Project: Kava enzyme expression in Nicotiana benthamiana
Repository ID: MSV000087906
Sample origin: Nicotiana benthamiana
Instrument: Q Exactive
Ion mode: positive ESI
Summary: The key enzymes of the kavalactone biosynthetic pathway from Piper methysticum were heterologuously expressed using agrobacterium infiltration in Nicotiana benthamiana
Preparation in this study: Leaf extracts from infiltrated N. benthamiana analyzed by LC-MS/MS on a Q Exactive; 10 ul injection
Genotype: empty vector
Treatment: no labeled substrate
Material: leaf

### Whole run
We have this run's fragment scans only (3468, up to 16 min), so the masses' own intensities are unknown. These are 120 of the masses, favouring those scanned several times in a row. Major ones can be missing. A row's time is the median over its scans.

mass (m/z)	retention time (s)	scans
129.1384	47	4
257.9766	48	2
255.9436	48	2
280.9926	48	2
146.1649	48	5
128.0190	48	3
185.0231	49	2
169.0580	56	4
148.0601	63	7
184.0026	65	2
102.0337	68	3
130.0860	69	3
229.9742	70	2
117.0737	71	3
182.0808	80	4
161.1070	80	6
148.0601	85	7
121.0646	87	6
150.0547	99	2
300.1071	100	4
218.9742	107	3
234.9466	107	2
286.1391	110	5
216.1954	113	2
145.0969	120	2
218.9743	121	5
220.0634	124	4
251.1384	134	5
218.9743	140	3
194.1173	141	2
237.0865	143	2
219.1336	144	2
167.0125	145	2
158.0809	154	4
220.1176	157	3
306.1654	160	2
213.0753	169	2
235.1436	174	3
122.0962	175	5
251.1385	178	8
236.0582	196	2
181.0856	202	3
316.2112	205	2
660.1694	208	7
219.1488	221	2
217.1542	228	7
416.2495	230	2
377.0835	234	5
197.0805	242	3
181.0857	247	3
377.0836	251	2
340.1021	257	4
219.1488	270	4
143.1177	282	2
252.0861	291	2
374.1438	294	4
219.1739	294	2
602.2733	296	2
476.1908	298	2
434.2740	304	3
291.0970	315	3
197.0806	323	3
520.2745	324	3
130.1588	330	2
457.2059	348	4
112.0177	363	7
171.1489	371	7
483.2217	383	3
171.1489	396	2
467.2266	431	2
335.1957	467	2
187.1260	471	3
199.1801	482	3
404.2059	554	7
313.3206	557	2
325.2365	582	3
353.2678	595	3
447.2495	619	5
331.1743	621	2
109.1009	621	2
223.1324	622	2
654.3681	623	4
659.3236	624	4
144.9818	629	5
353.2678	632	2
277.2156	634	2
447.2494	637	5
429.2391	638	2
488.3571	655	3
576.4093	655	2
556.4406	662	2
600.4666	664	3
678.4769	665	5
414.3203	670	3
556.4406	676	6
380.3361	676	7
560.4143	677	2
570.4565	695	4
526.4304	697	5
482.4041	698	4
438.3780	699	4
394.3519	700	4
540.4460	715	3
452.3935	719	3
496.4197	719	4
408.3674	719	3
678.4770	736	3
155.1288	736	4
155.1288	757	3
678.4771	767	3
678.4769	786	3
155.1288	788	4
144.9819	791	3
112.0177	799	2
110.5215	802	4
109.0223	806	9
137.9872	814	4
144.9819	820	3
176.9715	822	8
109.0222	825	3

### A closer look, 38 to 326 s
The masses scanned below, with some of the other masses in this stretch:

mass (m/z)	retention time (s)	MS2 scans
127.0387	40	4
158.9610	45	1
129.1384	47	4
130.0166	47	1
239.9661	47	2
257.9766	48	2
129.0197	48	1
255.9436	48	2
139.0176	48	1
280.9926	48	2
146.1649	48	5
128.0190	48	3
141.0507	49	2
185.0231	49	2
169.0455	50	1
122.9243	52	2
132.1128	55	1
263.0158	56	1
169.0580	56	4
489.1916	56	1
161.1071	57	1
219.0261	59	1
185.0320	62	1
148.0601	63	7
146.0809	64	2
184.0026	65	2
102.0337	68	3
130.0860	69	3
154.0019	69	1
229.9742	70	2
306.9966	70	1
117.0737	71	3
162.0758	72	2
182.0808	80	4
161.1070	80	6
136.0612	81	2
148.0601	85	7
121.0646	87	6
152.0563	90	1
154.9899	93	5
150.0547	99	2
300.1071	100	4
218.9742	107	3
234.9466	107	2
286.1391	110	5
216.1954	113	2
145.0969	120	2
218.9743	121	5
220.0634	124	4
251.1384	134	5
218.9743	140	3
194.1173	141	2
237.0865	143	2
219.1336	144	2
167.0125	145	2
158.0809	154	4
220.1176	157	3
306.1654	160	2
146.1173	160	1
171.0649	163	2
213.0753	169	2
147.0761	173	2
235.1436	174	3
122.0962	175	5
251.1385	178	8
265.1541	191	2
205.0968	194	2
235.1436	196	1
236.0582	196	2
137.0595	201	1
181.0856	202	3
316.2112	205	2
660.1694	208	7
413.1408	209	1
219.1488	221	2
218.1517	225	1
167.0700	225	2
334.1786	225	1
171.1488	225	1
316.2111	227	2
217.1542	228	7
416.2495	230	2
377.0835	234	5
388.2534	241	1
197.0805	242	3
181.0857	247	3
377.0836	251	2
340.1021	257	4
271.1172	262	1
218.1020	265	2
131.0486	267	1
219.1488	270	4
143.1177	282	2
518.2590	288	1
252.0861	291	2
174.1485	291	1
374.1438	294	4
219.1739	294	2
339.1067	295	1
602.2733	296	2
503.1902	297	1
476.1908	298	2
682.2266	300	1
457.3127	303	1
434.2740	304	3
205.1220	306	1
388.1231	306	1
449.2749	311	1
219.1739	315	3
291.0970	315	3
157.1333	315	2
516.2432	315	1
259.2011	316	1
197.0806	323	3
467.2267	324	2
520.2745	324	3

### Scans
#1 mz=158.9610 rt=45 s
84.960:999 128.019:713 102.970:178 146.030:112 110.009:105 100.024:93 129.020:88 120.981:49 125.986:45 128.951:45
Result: Likely inorganic or metal-containing ion. Confidence 0.80.

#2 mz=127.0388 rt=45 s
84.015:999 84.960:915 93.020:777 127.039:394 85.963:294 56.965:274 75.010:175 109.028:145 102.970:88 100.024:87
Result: Tentative composition C6H7O3+. Some main peaks are unassigned, so the spectrum may be mixed.

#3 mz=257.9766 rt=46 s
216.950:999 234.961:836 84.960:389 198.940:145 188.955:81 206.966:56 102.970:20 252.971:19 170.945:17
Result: Likely inorganic or metal-containing ion. Confidence 0.80.

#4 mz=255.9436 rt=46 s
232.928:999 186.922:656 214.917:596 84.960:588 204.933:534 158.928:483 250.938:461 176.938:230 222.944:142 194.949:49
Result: Likely inorganic or metal-containing ion. Confidence 0.80.

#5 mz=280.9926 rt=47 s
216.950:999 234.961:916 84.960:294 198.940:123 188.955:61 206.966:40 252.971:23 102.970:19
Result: Likely inorganic or metal-containing ion. Confidence 0.80.

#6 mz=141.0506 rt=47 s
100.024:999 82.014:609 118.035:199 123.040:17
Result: Probably not a sample metabolite as such: magnesium adduct ion, MgC4H9N2O2+. Confidence 0.66.

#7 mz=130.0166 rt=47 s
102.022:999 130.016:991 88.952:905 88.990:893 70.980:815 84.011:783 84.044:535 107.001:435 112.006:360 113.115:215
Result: Neutral losses: H2O to 112.006, CO to 102.022, CH2O2 to 84.011.

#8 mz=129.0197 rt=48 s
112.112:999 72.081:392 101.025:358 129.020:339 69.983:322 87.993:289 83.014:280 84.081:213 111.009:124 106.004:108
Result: Neutral losses: H2O to 111.009, CO to 101.025, CH2O2 to 83.014.

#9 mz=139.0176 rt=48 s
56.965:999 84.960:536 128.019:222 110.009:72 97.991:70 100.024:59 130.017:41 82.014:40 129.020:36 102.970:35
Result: Likely inorganic or metal-containing ion. Confidence 0.80.

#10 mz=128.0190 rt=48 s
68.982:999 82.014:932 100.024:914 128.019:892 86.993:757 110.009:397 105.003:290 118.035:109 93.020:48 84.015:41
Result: Probably not a sample metabolite as such: magnesium adduct ion, MgC3H6NO3+. Confidence 0.69.

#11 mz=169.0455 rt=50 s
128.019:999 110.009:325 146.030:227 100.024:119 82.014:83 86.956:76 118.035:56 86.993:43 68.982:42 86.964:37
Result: Probably not a sample metabolite as such: magnesium adduct ion, MgC5H9N2O3+. Confidence 0.93.

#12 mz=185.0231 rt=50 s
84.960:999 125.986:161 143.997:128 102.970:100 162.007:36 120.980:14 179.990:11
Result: Probably not a sample metabolite as such: calcium adduct ion, CaC5H9N2O3+. Confidence 0.93.

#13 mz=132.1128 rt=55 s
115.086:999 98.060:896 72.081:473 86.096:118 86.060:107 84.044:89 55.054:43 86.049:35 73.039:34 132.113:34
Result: Tentatively N-carbamoylputrescine, NCCCCNC(N)=O (C5H13N3O, [M+H]+). Confidence 0.69.
Ranked candidates for C5H13N3O [M+H]+: N-carbamoylputrescine, NCCCCNC(N)=O, p=69%; other, p=31%
Peak formulas, by exact mass: 55.054: C4H7+ (CH7N3O lost); 72.081: C4H10N+ (CH4N2O lost); 86.060: C4H8NO+ (CH6N2 lost); 115.086: C5H11N2O+ (NH3 lost); 132.113: C5H14N3O+ precursor

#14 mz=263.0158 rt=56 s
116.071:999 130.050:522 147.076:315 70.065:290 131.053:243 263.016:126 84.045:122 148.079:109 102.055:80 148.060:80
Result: Fragments with one fitting formula: 130.050 C5H8NO3+, 102.055 C4H8NO2+, 84.045 C4H6NO+.

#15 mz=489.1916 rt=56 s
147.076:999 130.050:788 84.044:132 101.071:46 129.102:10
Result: Fragments with one fitting formula: 147.076 C5H11N2O3+, 130.050 C5H8NO3+, 84.044 C4H6NO+.

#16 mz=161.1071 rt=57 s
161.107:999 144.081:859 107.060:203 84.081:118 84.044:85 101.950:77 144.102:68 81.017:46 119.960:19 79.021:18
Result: [M+H]+ of C10H12N2, probably Anatabine, C1=CCC(c2cccnc2)NC1. Confidence 0.86.
Ranked candidates for C10H12N2 [M+H]+: Anatabine, C1=CCC(c2cccnc2)NC1, p=86%; other, p=14%
Peak formulas, by exact mass: 84.081: C5H10N+ (C5H3N lost); 107.060: C6H7N2+ (C4H6 lost); 144.081: C10H10N+ (NH3 lost); 161.107: C10H13N2+ precursor

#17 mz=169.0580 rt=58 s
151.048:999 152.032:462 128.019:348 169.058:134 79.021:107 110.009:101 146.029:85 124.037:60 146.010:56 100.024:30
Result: [M+Na]+ of C5H10N2O3, probably Glutamine, NC(=O)CCC(N)C(=O)O. Confidence 0.89. Likely class: Carboxylic acids and derivatives.
Ranked candidates for C5H10N2O3 [M+Na]+: Glutamine, NC(=O)CCC(N)C(=O)O, p=89%; other, p=11%
Peak formulas, by exact mass: 124.037: C4H7NNaO2+ (CH3NO lost); 151.048: C5H8N2NaO2+ (H2O lost); 152.032: C5H7NNaO3+ (NH3 lost); 169.058: C5H10N2NaO3+ precursor

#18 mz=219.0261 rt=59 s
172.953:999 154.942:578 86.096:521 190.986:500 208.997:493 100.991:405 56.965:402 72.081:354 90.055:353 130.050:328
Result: Fragments with one fitting formula: 130.050 C5H8NO3+, 90.055 C3H8NO2+.

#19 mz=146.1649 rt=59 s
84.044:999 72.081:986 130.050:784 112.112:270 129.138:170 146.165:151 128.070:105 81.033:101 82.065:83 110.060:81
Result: Composition C7H20N3+; not identified further. Some main peaks are unassigned, so the spectrum may be mixed.

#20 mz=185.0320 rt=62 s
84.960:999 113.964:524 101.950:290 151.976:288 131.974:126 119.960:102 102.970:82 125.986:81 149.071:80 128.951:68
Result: Likely inorganic or metal-containing ion. Confidence 0.80.

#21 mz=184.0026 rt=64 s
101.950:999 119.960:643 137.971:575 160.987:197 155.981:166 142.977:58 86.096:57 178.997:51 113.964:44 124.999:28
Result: Likely inorganic or metal-containing ion. Confidence 0.80.

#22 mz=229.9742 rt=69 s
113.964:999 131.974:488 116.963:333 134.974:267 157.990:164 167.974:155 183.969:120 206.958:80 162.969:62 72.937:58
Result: Likely inorganic or metal-containing ion. Confidence 0.80.

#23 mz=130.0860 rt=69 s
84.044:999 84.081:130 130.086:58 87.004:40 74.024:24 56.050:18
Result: Likely formula C6H11NO2 ([M+H]+, ion C6H12NO2+). Confidence 0.89.
Peak formulas, by exact mass: 84.044: C4H6NO+ (C2H6O lost); 84.081: C5H10N+ (CH2O2 lost); 130.086: C6H12NO2+ precursor

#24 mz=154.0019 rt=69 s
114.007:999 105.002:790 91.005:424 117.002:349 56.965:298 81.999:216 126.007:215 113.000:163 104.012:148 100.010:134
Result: Neutral losses: CO to 126.007.

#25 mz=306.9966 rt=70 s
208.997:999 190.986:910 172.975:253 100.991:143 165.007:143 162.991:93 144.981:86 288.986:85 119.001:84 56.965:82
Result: Probably not a sample metabolite as such: calcium adduct ion, CaC8H11O10+. Confidence 0.92.

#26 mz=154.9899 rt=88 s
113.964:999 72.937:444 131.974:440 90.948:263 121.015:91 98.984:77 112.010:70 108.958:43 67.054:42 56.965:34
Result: Likely inorganic or metal-containing ion. Confidence 0.80.

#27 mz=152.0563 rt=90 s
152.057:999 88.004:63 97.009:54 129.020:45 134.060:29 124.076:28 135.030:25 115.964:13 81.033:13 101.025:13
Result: Composition C5H6N5O+; not identified further.

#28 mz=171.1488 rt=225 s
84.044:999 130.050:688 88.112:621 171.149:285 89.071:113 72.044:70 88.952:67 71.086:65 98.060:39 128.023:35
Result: Tentative composition C9H19N2O+. May be an in-source fragment. Confidence 0.81.
Peak formulas, by exact mass: 71.086: C5H11+; 72.044: C3H6NO+ (C6H13N lost); 84.044: C4H6NO+ (C5H13N lost); 88.112: C5H14N+ (C4H5NO lost); 89.071: C3H9N2O+ (C6H10 lost); 171.149: C9H19N2O+ precursor

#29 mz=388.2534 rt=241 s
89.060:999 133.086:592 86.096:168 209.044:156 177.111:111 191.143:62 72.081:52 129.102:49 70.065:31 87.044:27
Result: [M+NH4]+ of C16H34O9, probably Octaethylene glycol, OCCOCCOCCOCCOCCOCCOCCOCCO. Confidence 0.88.
Ranked candidates for C16H34O9 [M+NH4]+: Octaethylene glycol, OCCOCCOCCOCCOCCOCCOCCOCCO, p=88%; other, p=12%
Peak formulas, by exact mass: 89.060: C4H9O2+ (*CCOCCO); 133.086: C6H13O3+ (*CCOCCOCCO); 177.111: C8H17O4+ (*CCOCCOCCOCCO); 191.143: C13H19O+

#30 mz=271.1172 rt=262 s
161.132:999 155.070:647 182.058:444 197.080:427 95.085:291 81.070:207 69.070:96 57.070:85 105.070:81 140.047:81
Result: Tentative composition C13H19O6+. Confidence 0.55.
Peak formulas, by exact mass: 57.070: C4H9+; 69.070: C5H9+; 81.070: C6H9+; 95.085: C7H11+; 105.070: C8H9+; 155.070: C8H11O3+; 182.058: C9H10O4+•; 197.080: C10H13O4+ (C3H6O2 lost)

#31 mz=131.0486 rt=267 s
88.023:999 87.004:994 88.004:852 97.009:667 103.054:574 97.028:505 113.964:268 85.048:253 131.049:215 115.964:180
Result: Composition C9H7O+; not identified further. May be an in-source fragment. Some main peaks are unassigned, so the spectrum may be mixed.

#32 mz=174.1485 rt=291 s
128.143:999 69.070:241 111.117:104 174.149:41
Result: Likely formula C9H19NO2 ([M+H]+, ion C9H20NO2+). Confidence 0.99. Likely class: Carboxylic acids and derivatives.
Ranked candidates for C9H19NO2 [M+H]+: 2-Amino-7-methyloctanoic acid, CC(C)CCCCC(N)C(=O)O, p=7%; 2-Aminononanoic acid, CCCCCCCC(N)C(=O)O, p=6%; other, p=87%
Peak formulas, by exact mass: 69.070: C5H9+; 111.117: C8H15+ (CH5NO2 lost); 128.143: C8H18N+ (CH2O2 lost); 174.149: C9H20NO2+ precursor

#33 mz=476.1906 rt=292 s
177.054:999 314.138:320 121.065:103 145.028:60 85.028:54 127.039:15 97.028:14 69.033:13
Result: Composition C24H30NO9+; not identified further. Confidence 1.00. Likely class: Organooxygen compounds.
Peak formulas, by exact mass: 85.028: C4H5O2+; 121.065: C8H9O+; 145.028: C9H5O2+; 177.054: C10H9O3+; 314.138: C18H20NO4+

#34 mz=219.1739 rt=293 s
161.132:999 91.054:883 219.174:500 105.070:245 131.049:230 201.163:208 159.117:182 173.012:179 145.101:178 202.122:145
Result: Composition C15H23O+; not identified further. Confidence 1.00.
Peak formulas, by exact mass: 91.054: C7H7+; 105.070: C8H9+; 145.101: C11H13+ (C4H10O lost); 159.117: C12H15+ (C3H8O lost); 161.132: C12H17+ (C3H6O lost); 201.163: C15H21+ (H2O lost); 219.174: C15H23O+ precursor

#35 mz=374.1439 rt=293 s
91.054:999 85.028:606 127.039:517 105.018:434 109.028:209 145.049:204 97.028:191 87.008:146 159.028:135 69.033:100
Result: Tentatively O=C(O)CC(=O)OCC1OC(OCc2ccccc2)C(O)C(O)C1O or a related isomer (C16H20O9, [M+NH4]+). Confidence 0.56.
Peak formulas, by exact mass: 69.033: C4H5O+; 85.028: C4H5O2+; 87.008: C3H3O3+; 91.054: C7H7+; 97.028: C5H5O2+; 105.018: C3H5O4+; 109.028: C6H5O2+; 127.039: C6H7O3+; 145.049: C6H9O4+; 159.028: C6H7O5+

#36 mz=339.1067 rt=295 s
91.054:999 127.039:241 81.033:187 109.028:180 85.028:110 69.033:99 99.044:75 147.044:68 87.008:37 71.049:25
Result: Comes out with scan 35, and together they fit one molecule, C16H20O9, as [M+NH4]+ there and [M+H-H2O]+ here. The ion is then C16H19O8+.
Peak formulas, by exact mass: 69.033: C4H5O+; 81.033: C5H5O+; 85.028: C4H5O2+; 91.054: C7H7+; 99.044: C5H7O2+; 109.028: C6H5O2+; 127.039: C6H7O3+; 147.044: C9H7O2+

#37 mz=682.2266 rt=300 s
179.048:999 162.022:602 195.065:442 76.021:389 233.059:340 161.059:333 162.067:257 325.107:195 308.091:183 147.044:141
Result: Composition C30H40N3O13S+; not identified further. Confidence 0.93. Likely class: Carboxylic acids and derivatives.
Peak formulas, by exact mass: 76.021: C2H6NS+; 147.044: C9H7O2+; 161.059: C10H9O2+; 162.022: C5H8NO3S+; 162.067: C10H10O2+•; 195.065: C10H11O4+

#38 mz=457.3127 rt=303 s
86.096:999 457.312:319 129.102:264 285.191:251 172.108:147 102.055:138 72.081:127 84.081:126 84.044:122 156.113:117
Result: Likely formula C21H40N6O5 ([M+H]+, ion C21H41N6O5+). Confidence 0.98.
Peak formulas, by exact mass: 72.081: C4H10N+; 84.044: C4H6NO+; 84.081: C5H10N+; 86.096: C5H12N+; 102.055: C4H8NO2+; 129.102: C6H13N2O+; 156.113: C7H14N3O+; 172.108: C7H14N3O2+; 285.191: C13H25N4O3+; 457.312: C21H41N6O5+ precursor

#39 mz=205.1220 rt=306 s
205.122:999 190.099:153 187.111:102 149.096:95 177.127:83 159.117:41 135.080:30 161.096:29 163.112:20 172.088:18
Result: Composition C13H17O2+; not identified further. Confidence 1.00.
Peak formulas, by exact mass: 135.080: C9H11O+ (C4H6O lost); 149.096: C10H13O+ (C3H4O lost); 159.117: C12H15+ (CH2O2 lost); 161.096: C11H13O+ (C2H4O lost); 163.112: C11H15O+ (C2H2O lost); 172.088: C12H12O+•; 177.127: C12H17O+ (CO lost); 187.111: C13H15O+ (H2O lost); 190.099: C12H14O2+•; 205.122: C13H17O2+ precursor

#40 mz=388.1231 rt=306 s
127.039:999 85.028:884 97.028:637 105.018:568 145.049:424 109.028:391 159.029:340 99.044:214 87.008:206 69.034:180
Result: Likely formula C16H18O10 ([M+NH4]+, ion C16H22NO10+). Confidence 0.88.
Ranked candidates for C16H18O10 [M+NH4]+: O=C(O)CC(=O)OCC1OC(OC(=O)c2ccccc2)C(O)C(O)C1O (in silico), p=15%; O=Cc1ccccc1OC1OC(COC(=O)CC(=O)O)C(O)C(O)C1O (in silico), p=3%; other, p=82%
Peak formulas, by exact mass: 69.034: C4H5O+; 85.028: C4H5O2+; 87.008: C3H3O3+; 97.028: C5H5O2+; 99.044: C5H7O2+; 105.018: C3H5O4+; 109.028: C6H5O2+; 127.039: C6H7O3+; 145.049: C6H9O4+; 159.029: C6H7O5+

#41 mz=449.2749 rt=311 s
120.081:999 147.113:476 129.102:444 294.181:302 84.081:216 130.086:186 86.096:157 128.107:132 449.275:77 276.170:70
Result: Likely formula C23H36N4O5 ([M+H]+, ion C23H37N4O5+). Confidence 1.00.
Ranked candidates for C23H36N4O5 [M+H]+: CCC(C)C(NC(C)=O)C(=O)NC(Cc1ccccc1)C(=O)NC(CCCCN)C(=O)O (in silico), p=12%; CC(=O)NC(CC(C)C)C(=O)NC(Cc1ccccc1)C(=O)NC(CCCCN)C(=O)O (in silico), p=8%; other, p=80%
Peak formulas, by exact mass: 84.081: C5H10N+; 86.096: C5H12N+; 120.081: C8H10N+; 128.107: C7H14NO+; 129.102: C6H13N2O+; 130.086: C6H12NO2+; 147.113: C6H15N2O2+; 276.170: C15H22N3O2+; 294.181: C15H24N3O3+; 449.275: C23H37N4O5+ precursor

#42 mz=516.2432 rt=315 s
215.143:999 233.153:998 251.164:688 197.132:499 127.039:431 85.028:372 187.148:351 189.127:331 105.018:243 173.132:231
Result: Likely formula C24H34O11 ([M+NH4]+, ion C24H38NO11+). Confidence 0.93.
Peak formulas, by exact mass: 85.028: C4H5O2+; 105.018: C3H5O4+; 127.039: C6H7O3+; 173.132: C13H17+; 187.148: C14H19+; 189.127: C13H17O+; 197.132: C15H17+; 215.143: C15H19O+; 233.153: C15H21O2+; 251.164: C15H23O3+

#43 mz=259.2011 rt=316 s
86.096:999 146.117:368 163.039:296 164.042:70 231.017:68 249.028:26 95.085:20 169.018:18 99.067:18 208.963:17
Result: Likely formula C13H26N2O3 ([M+H]+, ion C13H27N2O3+). Confidence 0.99. Likely class: Carboxylic acids and derivatives.
Ranked candidates for C13H26N2O3 [M+H]+: Leu-leu-ome, COC(=O)C(CC(C)C)NC(=O)C(N)CC(C)C, p=18%; other, p=82%
Peak formulas, by exact mass: 86.096: C5H12N+; 146.117: C7H16NO2+

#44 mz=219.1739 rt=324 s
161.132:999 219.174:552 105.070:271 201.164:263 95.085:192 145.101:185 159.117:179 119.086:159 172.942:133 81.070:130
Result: Composition C15H23O+; not identified further. Confidence 1.00.
Peak formulas, by exact mass: 81.070: C6H9+; 95.085: C7H11+; 105.070: C8H9+; 119.086: C9H11+; 145.101: C11H13+ (C4H10O lost); 159.117: C12H15+ (C3H8O lost); 161.132: C12H17+ (C3H6O lost); 201.164: C15H21+ (H2O lost); 219.174: C15H23O+ precursor

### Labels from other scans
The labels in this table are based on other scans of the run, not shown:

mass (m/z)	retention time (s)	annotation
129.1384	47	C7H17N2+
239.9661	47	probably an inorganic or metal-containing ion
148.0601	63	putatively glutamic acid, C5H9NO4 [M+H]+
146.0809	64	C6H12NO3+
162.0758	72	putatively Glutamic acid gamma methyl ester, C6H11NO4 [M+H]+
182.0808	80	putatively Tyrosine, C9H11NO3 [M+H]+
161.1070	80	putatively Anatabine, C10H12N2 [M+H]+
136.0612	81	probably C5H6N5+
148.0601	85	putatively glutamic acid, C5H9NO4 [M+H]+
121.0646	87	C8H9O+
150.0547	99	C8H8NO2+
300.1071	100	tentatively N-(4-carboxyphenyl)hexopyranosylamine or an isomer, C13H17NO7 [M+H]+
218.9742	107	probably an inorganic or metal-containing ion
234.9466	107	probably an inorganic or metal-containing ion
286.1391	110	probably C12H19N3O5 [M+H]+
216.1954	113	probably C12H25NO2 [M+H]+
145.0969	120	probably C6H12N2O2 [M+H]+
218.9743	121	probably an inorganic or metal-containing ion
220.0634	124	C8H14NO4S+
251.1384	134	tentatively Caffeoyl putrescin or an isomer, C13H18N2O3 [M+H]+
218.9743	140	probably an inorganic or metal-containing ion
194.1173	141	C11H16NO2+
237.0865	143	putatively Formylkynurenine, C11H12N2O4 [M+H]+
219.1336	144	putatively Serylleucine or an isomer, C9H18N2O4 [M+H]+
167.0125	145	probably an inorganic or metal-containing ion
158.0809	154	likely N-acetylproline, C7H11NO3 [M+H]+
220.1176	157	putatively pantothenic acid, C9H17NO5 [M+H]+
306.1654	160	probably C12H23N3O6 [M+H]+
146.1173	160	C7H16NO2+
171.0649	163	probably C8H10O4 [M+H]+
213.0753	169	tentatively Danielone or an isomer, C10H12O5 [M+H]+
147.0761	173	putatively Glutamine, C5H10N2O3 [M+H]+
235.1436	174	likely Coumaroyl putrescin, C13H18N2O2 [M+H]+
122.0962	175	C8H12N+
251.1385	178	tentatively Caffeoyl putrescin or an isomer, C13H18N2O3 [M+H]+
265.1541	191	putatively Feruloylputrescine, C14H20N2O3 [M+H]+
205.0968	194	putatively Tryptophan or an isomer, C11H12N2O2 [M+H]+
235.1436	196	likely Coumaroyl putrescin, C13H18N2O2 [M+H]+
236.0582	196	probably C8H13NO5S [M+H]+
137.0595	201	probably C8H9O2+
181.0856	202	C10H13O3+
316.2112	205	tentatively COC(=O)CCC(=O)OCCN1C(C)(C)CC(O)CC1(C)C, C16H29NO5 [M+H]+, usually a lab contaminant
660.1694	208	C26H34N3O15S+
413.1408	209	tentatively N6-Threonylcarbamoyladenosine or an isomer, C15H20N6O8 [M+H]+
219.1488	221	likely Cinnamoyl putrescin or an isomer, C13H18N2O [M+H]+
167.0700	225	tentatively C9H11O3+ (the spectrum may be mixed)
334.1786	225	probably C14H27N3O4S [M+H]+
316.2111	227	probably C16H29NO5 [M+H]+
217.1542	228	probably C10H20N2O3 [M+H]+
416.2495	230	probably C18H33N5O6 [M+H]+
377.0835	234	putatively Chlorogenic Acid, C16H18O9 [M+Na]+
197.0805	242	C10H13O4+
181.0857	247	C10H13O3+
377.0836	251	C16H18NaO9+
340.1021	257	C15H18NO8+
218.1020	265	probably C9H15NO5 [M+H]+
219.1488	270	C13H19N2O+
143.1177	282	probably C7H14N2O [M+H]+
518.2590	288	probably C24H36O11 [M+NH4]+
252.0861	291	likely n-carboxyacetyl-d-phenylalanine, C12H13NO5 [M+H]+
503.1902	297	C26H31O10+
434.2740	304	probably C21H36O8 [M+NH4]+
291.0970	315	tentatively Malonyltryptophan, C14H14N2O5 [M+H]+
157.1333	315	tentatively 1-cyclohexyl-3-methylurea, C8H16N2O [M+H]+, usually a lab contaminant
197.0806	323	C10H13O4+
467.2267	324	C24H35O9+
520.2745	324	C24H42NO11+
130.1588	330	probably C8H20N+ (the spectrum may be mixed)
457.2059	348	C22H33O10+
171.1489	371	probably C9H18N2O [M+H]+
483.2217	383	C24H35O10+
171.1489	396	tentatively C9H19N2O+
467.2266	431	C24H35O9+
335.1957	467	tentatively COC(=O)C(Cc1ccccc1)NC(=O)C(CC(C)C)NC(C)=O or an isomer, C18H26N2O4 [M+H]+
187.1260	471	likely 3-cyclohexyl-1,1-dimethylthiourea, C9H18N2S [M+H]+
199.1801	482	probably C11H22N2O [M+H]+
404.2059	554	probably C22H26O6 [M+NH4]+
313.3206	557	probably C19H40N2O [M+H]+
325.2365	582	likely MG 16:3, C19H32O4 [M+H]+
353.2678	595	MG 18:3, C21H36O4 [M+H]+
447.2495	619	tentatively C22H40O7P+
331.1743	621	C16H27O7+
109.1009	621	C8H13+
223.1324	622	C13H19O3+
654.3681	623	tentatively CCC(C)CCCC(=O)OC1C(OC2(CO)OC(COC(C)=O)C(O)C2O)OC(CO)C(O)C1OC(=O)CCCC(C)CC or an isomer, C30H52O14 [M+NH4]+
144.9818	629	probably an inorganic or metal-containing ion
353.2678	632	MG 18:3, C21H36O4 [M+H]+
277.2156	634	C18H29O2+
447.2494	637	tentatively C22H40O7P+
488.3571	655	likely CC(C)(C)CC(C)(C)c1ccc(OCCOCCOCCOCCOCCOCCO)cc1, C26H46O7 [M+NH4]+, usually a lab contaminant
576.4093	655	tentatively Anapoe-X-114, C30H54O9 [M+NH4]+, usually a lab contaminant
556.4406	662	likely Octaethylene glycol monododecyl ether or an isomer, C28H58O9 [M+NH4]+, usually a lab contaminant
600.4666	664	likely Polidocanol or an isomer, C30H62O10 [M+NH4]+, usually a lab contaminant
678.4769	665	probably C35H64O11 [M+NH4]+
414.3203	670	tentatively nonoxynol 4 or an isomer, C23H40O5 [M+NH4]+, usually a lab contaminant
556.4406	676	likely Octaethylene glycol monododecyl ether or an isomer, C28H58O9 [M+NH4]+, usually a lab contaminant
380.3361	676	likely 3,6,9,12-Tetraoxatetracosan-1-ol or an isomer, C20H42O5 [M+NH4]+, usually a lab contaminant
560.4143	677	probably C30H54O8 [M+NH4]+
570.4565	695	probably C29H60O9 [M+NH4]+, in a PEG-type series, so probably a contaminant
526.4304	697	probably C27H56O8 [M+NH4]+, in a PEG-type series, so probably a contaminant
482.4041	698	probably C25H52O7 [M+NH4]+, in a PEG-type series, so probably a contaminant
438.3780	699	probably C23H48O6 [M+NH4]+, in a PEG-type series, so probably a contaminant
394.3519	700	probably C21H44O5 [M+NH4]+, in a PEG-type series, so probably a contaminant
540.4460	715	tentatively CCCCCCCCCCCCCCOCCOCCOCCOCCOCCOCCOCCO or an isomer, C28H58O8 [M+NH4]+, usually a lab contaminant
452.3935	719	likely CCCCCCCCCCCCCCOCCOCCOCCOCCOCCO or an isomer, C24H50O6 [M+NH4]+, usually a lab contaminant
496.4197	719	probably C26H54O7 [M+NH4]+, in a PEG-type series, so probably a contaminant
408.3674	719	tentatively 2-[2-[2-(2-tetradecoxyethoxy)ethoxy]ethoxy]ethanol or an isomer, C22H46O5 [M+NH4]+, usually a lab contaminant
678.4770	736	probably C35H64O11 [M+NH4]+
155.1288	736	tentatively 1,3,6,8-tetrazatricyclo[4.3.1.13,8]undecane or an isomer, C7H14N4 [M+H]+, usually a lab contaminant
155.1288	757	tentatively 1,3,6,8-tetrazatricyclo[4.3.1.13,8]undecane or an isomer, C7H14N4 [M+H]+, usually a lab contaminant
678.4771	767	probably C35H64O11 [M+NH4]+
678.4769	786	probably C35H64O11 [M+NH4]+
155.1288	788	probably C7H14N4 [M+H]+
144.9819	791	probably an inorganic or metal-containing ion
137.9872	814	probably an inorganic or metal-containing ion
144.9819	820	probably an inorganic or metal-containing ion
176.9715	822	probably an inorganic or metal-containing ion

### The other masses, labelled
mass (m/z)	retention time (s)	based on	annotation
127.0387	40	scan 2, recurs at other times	tentatively C6H7O3+ (the spectrum may be mixed) (perhaps background, or a peak's tail)
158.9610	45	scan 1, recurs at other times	probably an inorganic or metal-containing ion (perhaps background, or a peak's tail)
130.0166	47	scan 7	not assigned
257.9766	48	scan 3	probably an inorganic or metal-containing ion
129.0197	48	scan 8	not assigned
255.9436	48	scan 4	probably an inorganic or metal-containing ion
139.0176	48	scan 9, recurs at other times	probably an inorganic or metal-containing ion (perhaps background, or a peak's tail)
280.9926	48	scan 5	probably an inorganic or metal-containing ion
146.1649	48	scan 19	probably C7H20N3+ (the spectrum may be mixed)
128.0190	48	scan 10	probably a magnesium adduct ion
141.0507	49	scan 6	probably a magnesium adduct ion
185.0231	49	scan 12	probably a calcium adduct ion
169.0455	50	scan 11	probably a magnesium adduct ion
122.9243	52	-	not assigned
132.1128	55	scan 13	tentatively N-carbamoylputrescine, C5H13N3O [M+H]+
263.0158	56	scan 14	not assigned
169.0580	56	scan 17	likely Glutamine, C5H10N2O3 [M+Na]+
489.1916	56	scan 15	not assigned
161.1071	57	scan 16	likely Anatabine, C10H12N2 [M+H]+
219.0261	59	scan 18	not assigned
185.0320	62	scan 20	probably an inorganic or metal-containing ion
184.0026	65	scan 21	probably an inorganic or metal-containing ion
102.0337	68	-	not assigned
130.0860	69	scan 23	probably C6H11NO2 [M+H]+
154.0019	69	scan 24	not assigned
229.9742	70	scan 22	probably an inorganic or metal-containing ion
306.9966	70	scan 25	probably a calcium adduct ion
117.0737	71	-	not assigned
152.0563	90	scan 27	probably C5H6N5O+
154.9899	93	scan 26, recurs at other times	probably an inorganic or metal-containing ion (perhaps background, or a peak's tail)
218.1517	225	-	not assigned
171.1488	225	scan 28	tentatively C9H19N2O+
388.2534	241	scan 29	likely Octaethylene glycol, C16H34O9 [M+NH4]+, usually a lab contaminant
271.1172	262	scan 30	tentatively C13H19O6+
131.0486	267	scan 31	probably C9H7O+ (the spectrum may be mixed)
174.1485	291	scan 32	probably C9H19NO2 [M+H]+
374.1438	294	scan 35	tentatively O=C(O)CC(=O)OCC1OC(OCc2ccccc2)C(O)C(O)C1O or an isomer, C16H20O9 [M+NH4]+
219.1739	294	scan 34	C15H23O+
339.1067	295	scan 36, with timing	probably [M+H-H2O]+ of the molecule that gives 374.1438 (tentatively O=C(O)CC(=O)OCC1OC(OCc2ccccc2)C(O)C(O)C1O or an isomer)
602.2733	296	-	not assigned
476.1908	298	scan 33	C24H30NO9+
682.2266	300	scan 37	C30H40N3O13S+
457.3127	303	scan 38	probably C21H40N6O5 [M+H]+
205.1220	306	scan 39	C13H17O2+
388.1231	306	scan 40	probably C16H18O10 [M+NH4]+
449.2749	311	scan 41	probably C23H36N4O5 [M+H]+
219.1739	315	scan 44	C15H23O+
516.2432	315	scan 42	probably C24H34O11 [M+NH4]+
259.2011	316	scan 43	probably C13H26N2O3 [M+H]+
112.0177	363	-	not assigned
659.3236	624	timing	probably [M+Na]+ of the molecule that gives 654.3681 (C30H52O14)
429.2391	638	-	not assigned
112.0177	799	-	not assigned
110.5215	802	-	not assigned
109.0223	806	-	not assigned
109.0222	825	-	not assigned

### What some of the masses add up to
- At 294 s, 2 masses probably come from one molecule, tentatively O=C(O)CC(=O)OCC1OC(OCc2ccccc2)C(O)C(O)C1O or an isomer (C16H20O9): 374.1438 [M+NH4]+ and 339.1067 [M+H-H2O]+.
- At 623 s, 2 masses probably come from one molecule, tentatively CCC(C)CCCC(=O)OC1C(OC2(CO)OC(COC(C)=O)C(O)C2O)OC(CO)C(O)C1OC(=O)CCCC(C)CC or an isomer (C30H52O14): 654.3681 [M+NH4]+ and 659.3236 [M+Na]+.